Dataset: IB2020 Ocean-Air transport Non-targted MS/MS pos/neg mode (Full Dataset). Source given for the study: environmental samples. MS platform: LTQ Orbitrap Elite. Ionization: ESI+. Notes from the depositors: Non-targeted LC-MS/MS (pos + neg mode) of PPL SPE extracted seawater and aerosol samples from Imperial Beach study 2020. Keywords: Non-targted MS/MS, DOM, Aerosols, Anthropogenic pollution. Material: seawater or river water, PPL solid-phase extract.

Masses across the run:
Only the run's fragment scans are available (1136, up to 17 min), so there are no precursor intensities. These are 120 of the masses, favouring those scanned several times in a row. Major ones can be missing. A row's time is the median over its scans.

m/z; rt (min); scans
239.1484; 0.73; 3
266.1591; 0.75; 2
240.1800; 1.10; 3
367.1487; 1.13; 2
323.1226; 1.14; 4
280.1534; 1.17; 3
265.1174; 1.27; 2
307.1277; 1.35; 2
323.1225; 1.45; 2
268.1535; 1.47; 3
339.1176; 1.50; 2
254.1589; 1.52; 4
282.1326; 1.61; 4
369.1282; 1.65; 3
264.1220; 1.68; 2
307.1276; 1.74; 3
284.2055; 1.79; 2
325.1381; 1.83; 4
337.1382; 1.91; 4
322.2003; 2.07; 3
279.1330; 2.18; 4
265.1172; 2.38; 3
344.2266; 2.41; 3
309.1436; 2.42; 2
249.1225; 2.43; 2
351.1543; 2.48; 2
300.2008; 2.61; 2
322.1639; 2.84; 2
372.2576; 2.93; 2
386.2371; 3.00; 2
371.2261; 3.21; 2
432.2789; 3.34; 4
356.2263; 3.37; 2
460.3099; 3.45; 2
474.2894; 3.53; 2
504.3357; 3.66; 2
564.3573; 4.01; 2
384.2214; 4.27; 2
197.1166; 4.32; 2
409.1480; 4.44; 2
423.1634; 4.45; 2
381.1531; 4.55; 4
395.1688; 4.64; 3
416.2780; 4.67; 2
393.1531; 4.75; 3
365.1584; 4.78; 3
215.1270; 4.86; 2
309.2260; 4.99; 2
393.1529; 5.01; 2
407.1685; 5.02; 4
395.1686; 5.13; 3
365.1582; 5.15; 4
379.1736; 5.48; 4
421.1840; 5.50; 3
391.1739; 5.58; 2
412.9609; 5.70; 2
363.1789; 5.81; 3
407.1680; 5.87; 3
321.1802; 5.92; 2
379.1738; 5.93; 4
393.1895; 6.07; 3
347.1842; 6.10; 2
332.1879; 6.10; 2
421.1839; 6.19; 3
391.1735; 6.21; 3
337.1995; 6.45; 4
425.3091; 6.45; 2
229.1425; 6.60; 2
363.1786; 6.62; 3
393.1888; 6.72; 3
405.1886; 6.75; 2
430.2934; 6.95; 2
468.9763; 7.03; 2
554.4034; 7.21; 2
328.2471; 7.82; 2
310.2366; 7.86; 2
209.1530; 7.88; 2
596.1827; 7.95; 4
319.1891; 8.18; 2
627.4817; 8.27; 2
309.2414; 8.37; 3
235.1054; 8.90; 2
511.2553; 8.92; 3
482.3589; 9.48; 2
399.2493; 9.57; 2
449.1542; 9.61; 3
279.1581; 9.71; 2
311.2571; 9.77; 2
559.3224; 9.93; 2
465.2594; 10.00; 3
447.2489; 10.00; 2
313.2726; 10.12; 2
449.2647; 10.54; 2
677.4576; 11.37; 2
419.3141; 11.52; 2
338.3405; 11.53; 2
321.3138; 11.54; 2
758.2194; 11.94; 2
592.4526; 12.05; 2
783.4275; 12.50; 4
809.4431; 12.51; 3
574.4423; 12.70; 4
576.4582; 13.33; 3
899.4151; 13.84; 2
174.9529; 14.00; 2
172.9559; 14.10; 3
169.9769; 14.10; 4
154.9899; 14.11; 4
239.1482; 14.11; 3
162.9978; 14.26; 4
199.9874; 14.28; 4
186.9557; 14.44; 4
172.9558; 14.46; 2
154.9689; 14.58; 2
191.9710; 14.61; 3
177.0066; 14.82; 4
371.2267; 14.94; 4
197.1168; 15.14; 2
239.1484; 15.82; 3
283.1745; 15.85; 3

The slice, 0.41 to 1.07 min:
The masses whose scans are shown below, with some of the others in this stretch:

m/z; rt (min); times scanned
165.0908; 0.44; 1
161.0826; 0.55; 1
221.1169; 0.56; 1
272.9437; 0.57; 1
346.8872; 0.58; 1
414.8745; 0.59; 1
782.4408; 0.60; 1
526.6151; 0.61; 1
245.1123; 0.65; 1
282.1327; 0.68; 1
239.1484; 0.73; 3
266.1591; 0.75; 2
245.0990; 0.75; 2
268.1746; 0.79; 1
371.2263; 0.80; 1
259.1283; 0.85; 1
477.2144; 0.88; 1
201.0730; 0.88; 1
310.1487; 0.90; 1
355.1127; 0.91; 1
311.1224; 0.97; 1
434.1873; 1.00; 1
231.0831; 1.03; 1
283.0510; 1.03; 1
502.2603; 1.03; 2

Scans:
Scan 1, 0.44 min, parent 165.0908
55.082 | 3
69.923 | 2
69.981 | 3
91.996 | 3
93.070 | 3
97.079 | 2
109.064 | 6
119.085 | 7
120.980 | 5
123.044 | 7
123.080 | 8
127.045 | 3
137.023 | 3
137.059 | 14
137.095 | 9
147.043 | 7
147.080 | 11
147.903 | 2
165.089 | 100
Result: C10H13O2+; most likely C10H12O2 as [M+H]+. No structure assigned.
Peak assignments:
- 165.089: precursor
- 147.080: C10H11O+ loss of H2O
- 137.095: C9H13O+ loss of CO
- 137.059: C8H9O2+ loss of C2H4
- 123.080: C8H11O+ loss of C2H2O
- 123.044: C7H7O2+ loss of C3H6
- 119.085: C9H11+ loss of CH2O2
- 109.064: C7H9O+ loss of C3H4O
- 93.070: C7H9+ loss of C3H4O2
Ranked candidates for C10H12O2 [M+H]+:
- 0.22 Duroquinone, CC1=C(C)C(=O)C(C)=C(C)C1=O
- 0.11 Thymoquinone, CC1=CC(=O)C(C(C)C)=CC1=O
- 0.04 3-methyl-6-propan-2-ylcyclohexa-3,5-diene-1,2-dione, CC1=CC=C(C(C)C)C(=O)C1=O
- 0.63 other

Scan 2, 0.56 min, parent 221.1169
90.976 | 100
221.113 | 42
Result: The ion is C13H17O3+. This scan alone may not settle the call. Some main peaks are unassigned, so the spectrum may be mixed.

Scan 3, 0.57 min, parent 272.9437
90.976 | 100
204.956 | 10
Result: Likely inorganic or metal-containing ion.

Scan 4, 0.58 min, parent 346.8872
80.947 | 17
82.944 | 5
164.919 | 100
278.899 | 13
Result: Likely inorganic or metal-containing ion.

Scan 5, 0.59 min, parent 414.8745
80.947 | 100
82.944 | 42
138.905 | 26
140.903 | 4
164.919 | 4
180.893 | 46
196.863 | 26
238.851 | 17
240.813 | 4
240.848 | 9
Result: Likely inorganic or metal-containing ion.

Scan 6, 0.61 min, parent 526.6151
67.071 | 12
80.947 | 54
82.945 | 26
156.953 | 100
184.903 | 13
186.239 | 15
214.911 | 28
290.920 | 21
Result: Likely inorganic or metal-containing ion.

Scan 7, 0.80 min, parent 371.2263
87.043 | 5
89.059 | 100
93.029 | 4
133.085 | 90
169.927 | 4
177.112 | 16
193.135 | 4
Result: [M+H]+ of C16H34O9; best candidate, uncertain: Octaethylene glycol, OCCOCCOCCOCCOCCOCCOCCOCCO. This scan alone may not settle the call.
Peak assignments:
- 133.085: C6H13O3+
- 89.059: C4H9O2+
- 87.043: C4H7O2+
Ranked candidates for C16H34O9 [M+H]+:
- 0.70 Octaethylene glycol, OCCOCCOCCOCCOCCOCCOCCOCCO
- 0.30 other

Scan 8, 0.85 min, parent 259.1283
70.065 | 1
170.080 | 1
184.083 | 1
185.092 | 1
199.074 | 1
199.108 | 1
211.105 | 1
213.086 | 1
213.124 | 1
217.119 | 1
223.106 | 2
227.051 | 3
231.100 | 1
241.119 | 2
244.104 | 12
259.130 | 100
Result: Neutral losses: 2 H2O to 223.106, C2H6O to 213.086. Ranked ion formulas (unconfirmed): C11H19N2O5+, score 0.53. If right, neutral C11H18N2O5, [M+H]+. Under C11H19N2O5+: fragment formulas: 223.106 C11H15N2O3+, 213.086 C9H13N2O4+, 211.105 C10H15N2O3+, 170.080 C8H12NO3+, 70.065 C4H8N+. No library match.

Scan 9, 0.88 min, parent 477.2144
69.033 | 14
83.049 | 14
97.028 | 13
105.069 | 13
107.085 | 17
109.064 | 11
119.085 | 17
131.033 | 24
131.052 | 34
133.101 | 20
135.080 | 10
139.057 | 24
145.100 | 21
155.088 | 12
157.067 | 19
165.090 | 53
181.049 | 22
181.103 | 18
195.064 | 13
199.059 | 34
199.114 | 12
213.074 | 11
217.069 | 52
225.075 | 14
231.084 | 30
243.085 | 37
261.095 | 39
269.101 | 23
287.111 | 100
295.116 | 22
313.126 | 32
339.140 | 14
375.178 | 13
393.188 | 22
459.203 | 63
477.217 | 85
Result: Neutral losses: H2O to 459.203. Fragments with one fitting formula: 165.090 C10H13O2+, 145.100 C11H13+, 135.080 C9H11O+, 133.101 C10H13+, 131.033 C5H7O4+, 119.085 C9H11+, 109.064 C7H9O+, 107.085 C8H11+, 105.069 C8H9+, 97.028 C5H5O2+, 83.049 C5H7O+, 69.033 C4H5O+. No confident formula. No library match.

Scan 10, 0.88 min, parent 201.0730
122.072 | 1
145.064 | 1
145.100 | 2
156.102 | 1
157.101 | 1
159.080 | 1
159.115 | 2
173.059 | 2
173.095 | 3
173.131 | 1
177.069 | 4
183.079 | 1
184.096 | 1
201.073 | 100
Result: No confident formula. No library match.

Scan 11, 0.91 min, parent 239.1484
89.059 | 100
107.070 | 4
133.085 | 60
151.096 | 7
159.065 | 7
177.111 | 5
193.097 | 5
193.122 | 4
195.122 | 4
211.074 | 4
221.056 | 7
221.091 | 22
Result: Ranked ion formulas (unconfirmed): C10H23O6+, score 0.64. If right, neutral C10H22O6, [M+H]+. Under C10H23O6+: fragments: 195.122 C8H19O5+, 177.111 C8H17O4+, 159.065 C7H11O4+, 151.096 C6H15O4+, 133.085 C6H13O3+, 107.070 C4H11O3+, 89.059 C4H9O2+. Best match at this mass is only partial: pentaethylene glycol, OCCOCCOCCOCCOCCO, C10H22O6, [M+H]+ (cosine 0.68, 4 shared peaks).

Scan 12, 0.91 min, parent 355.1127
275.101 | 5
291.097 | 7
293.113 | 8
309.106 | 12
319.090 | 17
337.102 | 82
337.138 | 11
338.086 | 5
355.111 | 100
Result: C15H19N2O8+; most likely C15H18N2O8 as [M+H]+. No structure assigned.

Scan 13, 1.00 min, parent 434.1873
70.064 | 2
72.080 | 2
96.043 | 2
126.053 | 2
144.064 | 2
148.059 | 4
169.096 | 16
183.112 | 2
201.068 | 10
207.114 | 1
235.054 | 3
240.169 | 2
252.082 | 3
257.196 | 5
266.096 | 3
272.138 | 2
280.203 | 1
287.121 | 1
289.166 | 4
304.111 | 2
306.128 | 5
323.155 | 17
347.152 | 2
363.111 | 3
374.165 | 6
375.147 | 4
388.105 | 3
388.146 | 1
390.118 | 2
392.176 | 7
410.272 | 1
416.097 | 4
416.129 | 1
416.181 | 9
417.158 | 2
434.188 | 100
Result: C17H32N5O4S2+; most likely C17H31N5O4S2 as [M+H]+. No structure assigned. This scan alone may not settle the call.
Peak assignments:
- 434.188: precursor
- 417.158: C17H29N4O4S2+ loss of NH3
- 392.176: C15H30N5O3S2+ loss of C2H2O
- 374.165: C15H28N5O2S2+ loss of C2H4O2
- 347.152: C17H23N4O2S+
- 323.155: C12H27N4O2S2+
- 306.128: C12H24N3O2S2+
- 272.138: C15H18N3O2+
- 266.096: C14H18O3S+•
- 257.196: C12H25N4O2+
- 240.169: C12H22N3O2+
- 207.114: C8H19N2O2S+
- 183.112: C9H15N2O2+
- 169.096: C8H13N2O2+
- 148.059: C5H10NO4+
- 144.064: C6H10NO3+
- 126.053: C6H8NO2+
- 96.043: C5H6NO+
- 72.080: C4H10N+
- 70.064: C4H8N+

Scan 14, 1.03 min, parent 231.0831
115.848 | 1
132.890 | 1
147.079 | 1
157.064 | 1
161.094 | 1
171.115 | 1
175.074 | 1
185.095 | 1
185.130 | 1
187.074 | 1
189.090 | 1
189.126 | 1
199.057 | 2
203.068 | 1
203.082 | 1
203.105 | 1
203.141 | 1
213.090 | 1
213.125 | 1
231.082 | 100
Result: Best ion formula, uncertain: C8H16NaO6+. This ion alone may not settle the call.

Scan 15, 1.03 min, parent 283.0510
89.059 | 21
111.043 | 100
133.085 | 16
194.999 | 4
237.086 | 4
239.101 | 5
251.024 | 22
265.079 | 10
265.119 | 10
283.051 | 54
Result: Neutral losses: CH4O to 251.024. Fragments with one fitting formula: 89.059 C4H9O2+. No confident formula. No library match.

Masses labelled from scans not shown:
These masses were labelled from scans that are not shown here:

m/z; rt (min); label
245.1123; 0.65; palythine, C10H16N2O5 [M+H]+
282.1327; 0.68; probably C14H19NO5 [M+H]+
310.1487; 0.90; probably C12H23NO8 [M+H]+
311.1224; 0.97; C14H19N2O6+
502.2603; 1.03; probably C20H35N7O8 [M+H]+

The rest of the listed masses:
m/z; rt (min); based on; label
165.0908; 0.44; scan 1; probably C10H12O2 [M+H]+
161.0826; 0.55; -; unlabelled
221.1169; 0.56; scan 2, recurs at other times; probably C13H17O3+ (the spectrum may be mixed) (perhaps background, or a peak's tail)
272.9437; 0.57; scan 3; probably an inorganic or metal-containing ion
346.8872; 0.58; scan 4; probably an inorganic or metal-containing ion
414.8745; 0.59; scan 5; probably an inorganic or metal-containing ion
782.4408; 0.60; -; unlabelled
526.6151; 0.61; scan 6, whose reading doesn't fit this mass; unlabelled
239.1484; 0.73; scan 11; unlabelled
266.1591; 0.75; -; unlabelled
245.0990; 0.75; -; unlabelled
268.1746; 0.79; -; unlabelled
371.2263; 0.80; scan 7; tentatively Octaethylene glycol, C16H34O9 [M+H]+, usually a lab contaminant
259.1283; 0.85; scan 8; unlabelled
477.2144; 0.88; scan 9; unlabelled
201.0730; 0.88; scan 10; unlabelled
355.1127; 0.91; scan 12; probably C15H18N2O8 [M+H]+
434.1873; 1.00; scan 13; probably C17H31N5O4S2 [M+H]+
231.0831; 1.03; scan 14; tentatively C8H16NaO6+
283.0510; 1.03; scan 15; unlabelled